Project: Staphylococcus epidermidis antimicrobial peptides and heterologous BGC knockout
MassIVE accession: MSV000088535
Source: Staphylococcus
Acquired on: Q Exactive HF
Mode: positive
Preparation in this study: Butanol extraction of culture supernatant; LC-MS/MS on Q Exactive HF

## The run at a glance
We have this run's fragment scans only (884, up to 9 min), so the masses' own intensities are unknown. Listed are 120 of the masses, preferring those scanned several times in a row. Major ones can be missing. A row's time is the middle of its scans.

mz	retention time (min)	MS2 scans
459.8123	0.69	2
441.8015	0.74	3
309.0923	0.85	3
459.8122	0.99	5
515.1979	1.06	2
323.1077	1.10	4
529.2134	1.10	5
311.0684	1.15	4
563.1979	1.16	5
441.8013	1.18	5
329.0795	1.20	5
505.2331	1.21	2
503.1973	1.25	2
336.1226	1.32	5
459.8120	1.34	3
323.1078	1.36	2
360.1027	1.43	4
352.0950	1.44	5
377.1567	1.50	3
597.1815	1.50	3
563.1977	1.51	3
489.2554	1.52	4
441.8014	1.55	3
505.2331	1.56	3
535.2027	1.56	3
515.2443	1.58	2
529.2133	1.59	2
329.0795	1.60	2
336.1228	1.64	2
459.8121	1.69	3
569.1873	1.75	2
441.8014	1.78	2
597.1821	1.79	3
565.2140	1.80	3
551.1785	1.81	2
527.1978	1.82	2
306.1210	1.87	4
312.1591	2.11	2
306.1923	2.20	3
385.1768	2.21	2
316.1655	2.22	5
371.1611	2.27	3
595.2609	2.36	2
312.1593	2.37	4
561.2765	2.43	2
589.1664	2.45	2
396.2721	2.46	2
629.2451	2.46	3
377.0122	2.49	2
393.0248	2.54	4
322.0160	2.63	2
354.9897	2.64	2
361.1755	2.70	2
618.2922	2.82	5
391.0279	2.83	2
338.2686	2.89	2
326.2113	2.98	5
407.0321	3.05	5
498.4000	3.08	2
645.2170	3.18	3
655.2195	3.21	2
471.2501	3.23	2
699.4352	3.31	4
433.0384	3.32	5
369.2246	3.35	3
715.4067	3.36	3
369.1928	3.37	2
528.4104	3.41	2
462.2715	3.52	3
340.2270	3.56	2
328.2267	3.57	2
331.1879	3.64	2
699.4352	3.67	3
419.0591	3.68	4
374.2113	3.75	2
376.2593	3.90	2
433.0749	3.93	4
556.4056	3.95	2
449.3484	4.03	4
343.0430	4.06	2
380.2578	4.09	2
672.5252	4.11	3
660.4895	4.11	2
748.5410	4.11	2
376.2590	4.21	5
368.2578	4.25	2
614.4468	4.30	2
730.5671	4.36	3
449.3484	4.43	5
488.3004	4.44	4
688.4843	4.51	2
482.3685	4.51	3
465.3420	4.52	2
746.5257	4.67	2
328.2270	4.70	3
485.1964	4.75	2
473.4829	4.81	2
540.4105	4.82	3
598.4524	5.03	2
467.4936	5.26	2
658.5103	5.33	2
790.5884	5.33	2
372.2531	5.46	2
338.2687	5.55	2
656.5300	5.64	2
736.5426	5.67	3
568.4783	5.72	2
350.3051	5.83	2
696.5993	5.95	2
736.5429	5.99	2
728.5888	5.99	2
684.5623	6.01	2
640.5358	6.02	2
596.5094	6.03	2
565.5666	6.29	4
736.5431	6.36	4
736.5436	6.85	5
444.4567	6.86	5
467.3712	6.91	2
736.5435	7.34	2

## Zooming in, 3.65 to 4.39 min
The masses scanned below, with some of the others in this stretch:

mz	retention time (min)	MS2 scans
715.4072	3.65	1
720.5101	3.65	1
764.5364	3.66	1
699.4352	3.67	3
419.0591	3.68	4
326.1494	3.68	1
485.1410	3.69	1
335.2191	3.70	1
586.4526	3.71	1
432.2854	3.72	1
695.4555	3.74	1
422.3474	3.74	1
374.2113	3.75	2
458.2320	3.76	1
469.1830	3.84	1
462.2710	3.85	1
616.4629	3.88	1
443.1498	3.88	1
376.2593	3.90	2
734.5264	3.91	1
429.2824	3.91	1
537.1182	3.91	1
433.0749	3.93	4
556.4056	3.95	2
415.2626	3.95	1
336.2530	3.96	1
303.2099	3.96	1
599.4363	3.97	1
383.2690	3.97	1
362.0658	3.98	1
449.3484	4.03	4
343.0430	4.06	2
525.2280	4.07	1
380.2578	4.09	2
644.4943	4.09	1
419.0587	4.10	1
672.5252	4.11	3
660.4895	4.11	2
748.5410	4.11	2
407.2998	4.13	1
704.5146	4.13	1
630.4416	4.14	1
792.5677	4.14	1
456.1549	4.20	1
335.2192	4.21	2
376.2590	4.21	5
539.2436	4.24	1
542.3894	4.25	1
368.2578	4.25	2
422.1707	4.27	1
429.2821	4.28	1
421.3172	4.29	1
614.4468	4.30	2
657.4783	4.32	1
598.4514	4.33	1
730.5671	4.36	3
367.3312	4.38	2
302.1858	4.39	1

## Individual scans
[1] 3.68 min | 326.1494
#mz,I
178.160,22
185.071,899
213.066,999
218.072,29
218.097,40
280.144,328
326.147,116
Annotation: Ion C18H20N3O3+, likely [M+H]+ of C18H19N3O3; structure open. Estimated probability 0.99.
Chance of each structure for C18H19N3O3 [M+H]+: CC(C)CC(NC(=O)c1cc2c(cn1)[nH]c1ccccc12)C(=O)O: 0.22; CCC(C)C(NC(=O)c1cc2c(cn1)[nH]c1ccccc12)C(=O)O: 0.18; something else: 0.60
Fragment ions: 185.071 C11H9N2O+ (C7H11NO2 lost); 213.066 C12H9N2O2+ (C6H11NO lost); 326.147 C18H20N3O3+ (precursor)

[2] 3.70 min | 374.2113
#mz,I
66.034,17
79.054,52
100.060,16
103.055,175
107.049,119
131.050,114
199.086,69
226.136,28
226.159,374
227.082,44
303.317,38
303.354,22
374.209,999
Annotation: By mass alone: 107.049 C7H7O+, 103.055 C8H7+, 79.054 C6H7+.

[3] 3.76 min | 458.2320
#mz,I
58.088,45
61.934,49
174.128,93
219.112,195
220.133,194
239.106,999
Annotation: By mass alone: 174.128 C12H16N+.

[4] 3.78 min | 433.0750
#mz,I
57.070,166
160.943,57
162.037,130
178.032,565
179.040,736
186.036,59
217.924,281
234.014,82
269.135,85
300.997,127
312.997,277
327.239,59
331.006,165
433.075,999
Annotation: Best ion formula, uncertain: C18H23Cl2N2O4S+. Estimated probability 0.58.
Fragment ions: 57.070 C4H9+; 178.032 C9H8NOS+; 186.036 C5H13ClNO2S+; 217.924 C7H2Cl2NOS+; 234.014 C12H9ClNS+ (C6H14ClNO4 lost); 300.997 C12H11Cl2N2OS+ (C6H12O3 lost); 312.997 C13H11Cl2N2OS+ (C5H12O3 lost); 433.075 C18H23Cl2N2O4S+ (precursor)

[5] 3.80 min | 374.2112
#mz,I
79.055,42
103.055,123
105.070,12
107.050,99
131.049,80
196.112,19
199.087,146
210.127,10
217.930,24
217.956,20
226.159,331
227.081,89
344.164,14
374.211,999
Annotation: Ion formula C25H28NO2+; adduct and structure open. Estimated probability 0.99.
Fragment ions: 79.055 C6H7+; 103.055 C8H7+; 107.050 C7H7O+; 131.049 C9H7O+; 196.112 C14H14N+ (C11H14O2 lost); 226.159 C16H20N+ (C9H8O2 lost); 374.211 C25H28NO2+ (precursor)

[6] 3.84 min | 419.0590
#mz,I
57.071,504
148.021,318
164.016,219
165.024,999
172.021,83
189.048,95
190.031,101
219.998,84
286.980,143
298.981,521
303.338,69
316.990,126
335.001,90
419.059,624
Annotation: By mass alone: 57.071 C4H9+.

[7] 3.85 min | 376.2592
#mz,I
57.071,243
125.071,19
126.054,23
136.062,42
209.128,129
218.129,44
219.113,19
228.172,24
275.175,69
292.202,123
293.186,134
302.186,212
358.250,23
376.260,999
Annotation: [M+H]+ of C21H33N3O3, probably CC(C)(C)C(=O)Nc1cc(NC(=O)C(C)(C)C)cc(NC(=O)C(C)(C)C)c1. Estimated probability 0.74. Likely class: Benzene and substituted derivatives.
Chance of each structure for C21H33N3O3 [M+H]+: CC(C)(C)C(=O)Nc1cc(NC(=O)C(C)(C)C)cc(NC(=O)C(C)(C)C)c1: 0.74; something else: 0.26
Fragment ions: 57.071 C4H9+ (piece *C(C)(C)C); 125.071 C6H9N2O+; 126.054 C6H8NO2+; 209.128 C11H17N2O2+ (C10H17NO lost); 218.129 C12H16N3O+ (C9H18O2 lost); 219.113 C12H15N2O2+ (C9H19NO lost); 228.172 C11H22N3O2+ (C10H12O lost); 292.202 C16H26N3O2+ (piece *Nc1cc(NC(=O)C(C)(C)C)cc(NC(=O)C(C)(C)C)c1); 293.186 C16H25N2O3+ (C5H9N lost); 302.186 C17H24N3O2+ (C4H10O lost); 358.250 C21H32N3O2+ (H2O lost); 376.260 C21H34N3O3+ (precursor)

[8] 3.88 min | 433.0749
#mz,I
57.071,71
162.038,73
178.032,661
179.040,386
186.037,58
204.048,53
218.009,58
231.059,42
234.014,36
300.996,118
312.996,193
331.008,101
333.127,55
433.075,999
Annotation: Best ion formula, uncertain: C18H23Cl2N2O4S+. Estimated probability 0.58.
Fragment ions: 57.071 C4H9+; 162.038 C9H8NS+; 178.032 C9H8NOS+; 179.040 C8H13Cl2+; 186.037 C11H8NS+; 204.048 C11H10NOS+; 234.014 C12H9ClNS+ (C6H14ClNO4 lost); 300.996 C12H11Cl2N2OS+ (C6H12O3 lost); 331.008 C13H13Cl2N2O2S+ (C5H10O2 lost); 333.127 C17H21N2O3S+ (CH2Cl2O lost); 433.075 C18H23Cl2N2O4S+ (precursor)

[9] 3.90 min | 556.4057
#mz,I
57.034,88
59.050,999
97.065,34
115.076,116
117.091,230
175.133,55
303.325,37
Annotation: Ion C27H58NO10+, likely [M+NH4]+ of C27H54O10; structure open. Estimated probability 0.94. Likely class: Organooxygen compounds.
Chance of each structure for C27H54O10 [M+NH4]+: CC(O)COC(C)COC(C)COC(C)COC(C)COC(C)COC(C)COC(C)COCC1CO1 (in silico): 0.11; CC(CO)OCC(C)OCC(C)OCC(C)OCC(C)OCC(C)OCC(C)OCC(C)OCC1CO1 (in silico): 0.03; something else: 0.86
Fragment ions: 57.034 C3H5O+; 59.050 C3H7O+; 115.076 C6H11O2+; 117.091 C6H13O2+; 175.133 C9H19O3+

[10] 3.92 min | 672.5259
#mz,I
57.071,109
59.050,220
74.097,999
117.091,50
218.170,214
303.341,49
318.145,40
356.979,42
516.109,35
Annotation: By mass alone: 74.097 C4H12N+, 59.050 C3H7O+.

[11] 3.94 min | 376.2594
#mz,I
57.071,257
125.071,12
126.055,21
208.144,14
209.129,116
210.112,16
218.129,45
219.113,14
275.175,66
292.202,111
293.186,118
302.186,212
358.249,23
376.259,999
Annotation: [M+H]+ of C21H33N3O3, probably CC(C)(C)C(=O)Nc1cc(NC(=O)C(C)(C)C)cc(NC(=O)C(C)(C)C)c1. Estimated probability 0.75.
Chance of each structure for C21H33N3O3 [M+H]+: CC(C)(C)C(=O)Nc1cc(NC(=O)C(C)(C)C)cc(NC(=O)C(C)(C)C)c1: 0.75; something else: 0.25
Fragment ions: 57.071 C4H9+ (piece *C(C)(C)C); 125.071 C6H9N2O+; 126.055 C6H8NO2+; 209.129 C11H17N2O2+ (C10H17NO lost); 218.129 C12H16N3O+ (C9H18O2 lost); 219.113 C12H15N2O2+ (C9H19NO lost); 292.202 C16H26N3O2+ (piece *Nc1cc(NC(=O)C(C)(C)C)cc(NC(=O)C(C)(C)C)c1); 293.186 C16H25N2O3+ (C5H9N lost); 302.186 C17H24N3O2+ (C4H10O lost); 358.249 C21H32N3O2+ (H2O lost); 376.259 C21H34N3O3+ (precursor)

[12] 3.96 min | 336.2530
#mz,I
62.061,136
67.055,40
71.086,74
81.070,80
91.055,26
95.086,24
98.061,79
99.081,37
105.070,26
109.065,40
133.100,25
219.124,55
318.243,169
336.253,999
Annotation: Ion formula C20H34NO3+; adduct and structure open. Estimated probability 1.00.
Fragment ions: 62.061 C2H8NO+; 67.055 C5H7+; 71.086 C5H11+; 81.070 C6H9+; 91.055 C7H7+; 95.086 C7H11+; 98.061 C5H8NO+; 99.081 C6H11O+; 105.070 C8H9+; 109.065 C7H9O+; 318.243 C20H32NO2+ (H2O lost); 336.253 C20H34NO3+ (precursor)

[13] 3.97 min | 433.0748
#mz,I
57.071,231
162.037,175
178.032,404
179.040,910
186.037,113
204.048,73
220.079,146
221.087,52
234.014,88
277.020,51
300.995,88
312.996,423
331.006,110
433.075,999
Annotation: Best ion formula, uncertain: C18H23Cl2N2O4S+. Estimated probability 0.58.
Fragment ions: 57.071 C4H9+; 162.037 C9H8NS+; 178.032 C9H8NOS+; 186.037 C11H8NS+; 204.048 C11H10NOS+; 221.087 C9H18ClN2S+; 234.014 C12H9ClNS+ (C6H14ClNO4 lost); 433.075 C18H23Cl2N2O4S+ (precursor)

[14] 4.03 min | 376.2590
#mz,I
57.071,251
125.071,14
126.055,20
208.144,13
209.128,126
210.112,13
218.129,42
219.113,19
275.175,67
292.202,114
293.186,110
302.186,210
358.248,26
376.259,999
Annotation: [M+H]+ of C21H33N3O3, probably CC(C)(C)C(=O)Nc1cc(NC(=O)C(C)(C)C)cc(NC(=O)C(C)(C)C)c1.

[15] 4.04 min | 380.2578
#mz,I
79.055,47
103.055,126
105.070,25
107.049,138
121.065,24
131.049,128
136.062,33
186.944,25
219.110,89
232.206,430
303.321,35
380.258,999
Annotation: Ion formula C25H34NO2+; adduct and structure open. Estimated probability 0.99.
Fragment ions: 79.055 C6H7+; 103.055 C8H7+; 105.070 C8H9+; 107.049 C7H7O+; 121.065 C8H9O+; 131.049 C9H7O+; 232.206 C16H26N+ (C9H8O2 lost); 380.258 C25H34NO2+ (precursor)

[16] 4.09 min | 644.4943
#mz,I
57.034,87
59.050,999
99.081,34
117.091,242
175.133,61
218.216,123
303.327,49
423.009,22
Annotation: Ion C32H70NO11+, likely [M+NH4]+ of C32H66O11; structure open. Estimated probability 0.96. Likely class: Organooxygen compounds.
Chance of each structure for C32H66O11 [M+NH4]+: CCOC(C)COC(C)COC(C)COC(C)COC(C)COC(C)COC(C)COC(C)COC(C)COC(C)CO: 0.49; something else: 0.51
Fragment ions: 57.034 C3H5O+; 59.050 C3H7O+; 117.091 C6H13O2+; 175.133 C9H19O3+

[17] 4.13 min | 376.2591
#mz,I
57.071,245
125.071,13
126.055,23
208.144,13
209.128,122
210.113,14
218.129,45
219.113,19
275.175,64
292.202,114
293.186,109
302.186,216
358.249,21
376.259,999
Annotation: [M+H]+ of C21H33N3O3, probably CC(C)(C)C(=O)Nc1cc(NC(=O)C(C)(C)C)cc(NC(=O)C(C)(C)C)c1.

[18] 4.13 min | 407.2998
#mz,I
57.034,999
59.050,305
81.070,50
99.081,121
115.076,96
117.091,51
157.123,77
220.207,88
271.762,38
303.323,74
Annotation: Tentatively C=CCOCC(C)OCC(C)OCC(C)OCC(C)OCC(C)OCC(C)O or a related isomer (C21H42O7, [M+H]+). Estimated probability 0.51. Likely class: Organooxygen compounds.
Chance of each structure: C=CCOCC(C)OCC(C)OCC(C)OCC(C)OCC(C)OCC(C)O as [M+H]+: 0.42; PPG (7), CC(O)COC(C)COC(C)COC(C)COC(C)COC(C)COC(C)CO as [M+H-H2O]+: 0.09; something else: 0.49
Fragment ions: 57.034 C3H5O+; 59.050 C3H7O+; 81.070 C6H9+; 99.081 C6H11O+; 115.076 C6H11O2+; 117.091 C6H13O2+; 157.123 C9H17O2+

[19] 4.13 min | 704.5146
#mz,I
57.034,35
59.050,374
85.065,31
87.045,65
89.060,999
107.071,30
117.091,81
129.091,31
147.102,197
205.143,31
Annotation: Ion C34H74NO13+, likely [M+NH4]+ of C34H70O13; structure open. Estimated probability 0.91. Likely class: Organooxygen compounds.
Fragment ions: 59.050 C3H7O+; 87.045 C4H7O2+; 89.060 C4H9O2+; 117.091 C6H13O2+; 147.102 C7H15O3+

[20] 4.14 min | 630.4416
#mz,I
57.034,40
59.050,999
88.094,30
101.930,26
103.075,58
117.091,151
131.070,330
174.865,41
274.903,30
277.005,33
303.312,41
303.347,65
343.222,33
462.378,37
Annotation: Ion C30H64NO12+, likely [M+NH4]+ of C30H60O12; structure open. Estimated probability 0.92.
Chance of each structure for C30H60O12 [M+NH4]+: CC(O)COC(C)COC(C)COC(C)COC(C)COC(C)COC(C)COC(C)COC(C)COC(C)C(=O)O (in silico): 0.11; CC(O)COC(C)COC(C)COC(C)COC(C)COC(C)COC(C)COC(C)COC(C)COCCC(=O)O: 0.04; something else: 0.85
Fragment ions: 59.050 C3H7O+; 103.075 C5H11O2+; 117.091 C6H13O2+; 131.070 C6H11O3+

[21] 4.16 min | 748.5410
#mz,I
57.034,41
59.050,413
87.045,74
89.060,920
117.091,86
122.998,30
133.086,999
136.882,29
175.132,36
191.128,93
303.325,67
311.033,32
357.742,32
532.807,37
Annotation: Ion C36H78NO14+, likely [M+NH4]+ of C36H74O14; structure open. Estimated probability 0.79.
Chance of each structure for C36H74O14 [M+NH4]+: CC(CO)OCC(C)OCC(C)OCC(C)OCC(C)OCC(C)OCC(C)OCC(C)OCC(C)OCC(C)OCCOCCOCCO (in silico): 0.14; OCCCOCCCOCCCOCCCOCC(COCCCOCCCOCCCOCCCO)OCCCOCCCOCCCO: 0.03; something else: 0.83
Fragment ions: 57.034 C3H5O+; 59.050 C3H7O+; 87.045 C4H7O2+; 89.060 C4H9O2+; 117.091 C6H13O2+; 133.086 C6H13O3+; 191.128 C9H19O4+

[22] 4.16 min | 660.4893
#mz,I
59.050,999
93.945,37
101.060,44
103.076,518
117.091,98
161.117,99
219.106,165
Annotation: Ion C32H70NO12+, likely [M+NH4]+ of C32H66O12; structure open. Estimated probability 0.85.
Fragment ions: 59.050 C3H7O+; 101.060 C5H9O2+; 103.076 C5H11O2+; 117.091 C6H13O2+; 161.117 C8H17O3+; 219.106 C16H13N+•

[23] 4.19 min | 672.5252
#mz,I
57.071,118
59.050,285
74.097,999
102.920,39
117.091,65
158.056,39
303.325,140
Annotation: By mass alone: 117.091 C6H13O2+, 74.097 C4H12N+, 59.050 C3H7O+.

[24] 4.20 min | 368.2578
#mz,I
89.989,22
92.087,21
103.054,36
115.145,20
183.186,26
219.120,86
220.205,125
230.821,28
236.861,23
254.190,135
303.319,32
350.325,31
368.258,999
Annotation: Best ion formula, uncertain: C24H34NO2+. A better scan would help confirm this.

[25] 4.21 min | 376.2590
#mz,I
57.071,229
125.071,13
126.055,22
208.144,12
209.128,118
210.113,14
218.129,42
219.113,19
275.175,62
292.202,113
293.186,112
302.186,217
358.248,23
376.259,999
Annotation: [M+H]+ of C21H33N3O3, probably CC(C)(C)C(=O)Nc1cc(NC(=O)C(C)(C)C)cc(NC(=O)C(C)(C)C)c1.

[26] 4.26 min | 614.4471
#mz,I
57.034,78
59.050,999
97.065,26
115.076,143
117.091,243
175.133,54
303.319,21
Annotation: Ion C30H64NO11+, likely [M+NH4]+ of C30H60O11; structure open. Estimated probability 0.96.
Chance of each structure for C30H60O11 [M+NH4]+: CC(O)COC(C)COC(C)COC(C)COC(C)COC(C)COC(C)COC(C)COC(C)COCC1CO1 (in silico): 0.16; CC(CO)OCC(C)OCC(C)OCC(C)OCC(C)OCC(C)OCC(C)OCC(C)OCC(C)OCC1CO1 (in silico): 0.06; something else: 0.78
Fragment ions: 57.034 C3H5O+; 59.050 C3H7O+; 115.076 C6H11O2+; 117.091 C6H13O2+; 175.133 C9H19O3+

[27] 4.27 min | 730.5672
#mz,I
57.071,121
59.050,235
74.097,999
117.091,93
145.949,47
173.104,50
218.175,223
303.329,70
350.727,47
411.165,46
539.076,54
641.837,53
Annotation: By mass alone: 117.091 C6H13O2+, 74.097 C4H12N+, 59.050 C3H7O+.

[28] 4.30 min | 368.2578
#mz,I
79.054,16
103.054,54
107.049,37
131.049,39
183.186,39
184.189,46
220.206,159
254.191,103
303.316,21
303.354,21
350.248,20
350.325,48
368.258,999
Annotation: Best ion formula, uncertain: C24H34NO2+. Estimated probability 0.89.
Fragment ions: 79.054 C6H7+; 103.054 C8H7+; 107.049 C7H7O+; 131.049 C9H7O+; 220.206 C15H26N+ (C9H8O2 lost); 254.191 C18H24N+ (C6H10O2 lost); 350.248 C24H32NO+ (H2O lost); 368.258 C24H34NO2+ (precursor)

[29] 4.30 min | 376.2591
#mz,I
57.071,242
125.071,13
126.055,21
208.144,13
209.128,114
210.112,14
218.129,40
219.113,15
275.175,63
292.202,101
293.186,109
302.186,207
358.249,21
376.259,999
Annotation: [M+H]+ of C21H33N3O3, probably CC(C)(C)C(=O)Nc1cc(NC(=O)C(C)(C)C)cc(NC(=O)C(C)(C)C)c1. Estimated probability 0.75. Likely class: Benzene and substituted derivatives.
Chance of each structure for C21H33N3O3 [M+H]+: CC(C)(C)C(=O)Nc1cc(NC(=O)C(C)(C)C)cc(NC(=O)C(C)(C)C)c1: 0.75; something else: 0.25
Fragment ions: 57.071 C4H9+ (piece *C(C)(C)C); 125.071 C6H9N2O+; 126.055 C6H8NO2+; 208.144 C11H18N3O+ (C10H16O2 lost); 209.128 C11H17N2O2+ (C10H17NO lost); 210.112 C11H16NO3+ (C10H18N2 lost); 218.129 C12H16N3O+ (C9H18O2 lost); 219.113 C12H15N2O2+ (C9H19NO lost); 275.175 C16H23N2O2+ (piece *c1cc(NC(=O)C(C)(C)C)cc(NC(=O)C(C)(C)C)c1); 292.202 C16H26N3O2+ (piece *Nc1cc(NC(=O)C(C)(C)C)cc(NC(=O)C(C)(C)C)c1); 293.186 C16H25N2O3+ (C5H9N lost); 358.249 C21H32N3O2+ (H2O lost); 376.259 C21H34N3O3+ (precursor)

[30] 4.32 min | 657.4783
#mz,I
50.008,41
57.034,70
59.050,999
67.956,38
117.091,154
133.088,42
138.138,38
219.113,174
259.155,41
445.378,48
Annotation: Best structure, with high confidence: PPG (11), CC(O)COC(C)COC(C)COC(C)COC(C)COC(C)COC(C)COC(C)COC(C)COC(C)COC(C)CO (C33H68O12, [M+H]+). Estimated probability 0.93.
Chance of each structure for C33H68O12 [M+H]+: PPG (11), CC(O)COC(C)COC(C)COC(C)COC(C)COC(C)COC(C)COC(C)COC(C)COC(C)COC(C)CO: 0.93; something else: 0.07
Fragment ions: 57.034 C3H5O+; 59.050 C3H7O+; 117.091 C6H13O2+; 259.155 C13H23O5+

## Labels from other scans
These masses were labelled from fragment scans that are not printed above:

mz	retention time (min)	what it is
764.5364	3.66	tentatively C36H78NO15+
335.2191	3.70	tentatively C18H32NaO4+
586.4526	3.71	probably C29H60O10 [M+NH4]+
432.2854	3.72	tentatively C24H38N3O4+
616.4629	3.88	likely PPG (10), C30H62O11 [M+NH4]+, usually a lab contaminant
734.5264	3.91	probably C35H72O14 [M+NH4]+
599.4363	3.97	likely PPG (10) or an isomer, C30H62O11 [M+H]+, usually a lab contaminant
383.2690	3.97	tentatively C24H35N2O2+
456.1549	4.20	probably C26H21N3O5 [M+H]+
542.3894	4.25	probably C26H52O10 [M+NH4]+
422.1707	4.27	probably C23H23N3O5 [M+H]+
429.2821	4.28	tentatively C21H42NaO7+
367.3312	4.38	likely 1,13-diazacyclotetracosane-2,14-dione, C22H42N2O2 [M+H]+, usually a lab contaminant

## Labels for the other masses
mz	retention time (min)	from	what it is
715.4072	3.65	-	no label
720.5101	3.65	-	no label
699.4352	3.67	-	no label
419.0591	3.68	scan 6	no label
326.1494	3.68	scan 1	probably C18H19N3O3 [M+H]+
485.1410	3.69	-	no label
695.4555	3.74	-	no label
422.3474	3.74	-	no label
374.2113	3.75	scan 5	C25H28NO2+
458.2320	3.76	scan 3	no label
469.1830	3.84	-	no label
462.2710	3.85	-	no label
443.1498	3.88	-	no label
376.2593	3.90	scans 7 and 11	likely CC(C)(C)C(=O)Nc1cc(NC(=O)C(C)(C)C)cc(NC(=O)C(C)(C)C)c1, C21H33N3O3 [M+H]+, usually a lab contaminant
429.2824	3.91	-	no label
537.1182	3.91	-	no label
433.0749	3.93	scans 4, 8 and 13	tentatively C18H23Cl2N2O4S+
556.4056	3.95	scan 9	probably C27H54O10 [M+NH4]+
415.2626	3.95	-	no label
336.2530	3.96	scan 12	C20H34NO3+
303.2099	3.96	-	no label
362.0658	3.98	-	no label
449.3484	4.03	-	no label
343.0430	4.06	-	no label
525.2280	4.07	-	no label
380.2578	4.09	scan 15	C25H34NO2+
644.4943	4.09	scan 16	probably C32H66O11 [M+NH4]+
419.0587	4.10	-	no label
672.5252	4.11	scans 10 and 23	no label
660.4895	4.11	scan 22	probably C32H66O12 [M+NH4]+
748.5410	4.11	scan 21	probably C36H74O14 [M+NH4]+
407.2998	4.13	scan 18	tentatively C=CCOCC(C)OCC(C)OCC(C)OCC(C)OCC(C)OCC(C)O or an isomer, C21H42O7 [M+H]+, usually a lab contaminant
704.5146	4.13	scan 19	probably C34H70O13 [M+NH4]+
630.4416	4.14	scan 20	probably C30H60O12 [M+NH4]+
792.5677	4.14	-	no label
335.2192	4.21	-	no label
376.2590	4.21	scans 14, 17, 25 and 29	likely CC(C)(C)C(=O)Nc1cc(NC(=O)C(C)(C)C)cc(NC(=O)C(C)(C)C)c1, C21H33N3O3 [M+H]+, usually a lab contaminant
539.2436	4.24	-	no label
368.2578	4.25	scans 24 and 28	tentatively C24H34NO2+
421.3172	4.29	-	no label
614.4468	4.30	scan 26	probably C30H60O11 [M+NH4]+
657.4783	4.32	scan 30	PPG (11), C33H68O12 [M+H]+, usually a lab contaminant
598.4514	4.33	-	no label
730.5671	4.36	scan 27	no label
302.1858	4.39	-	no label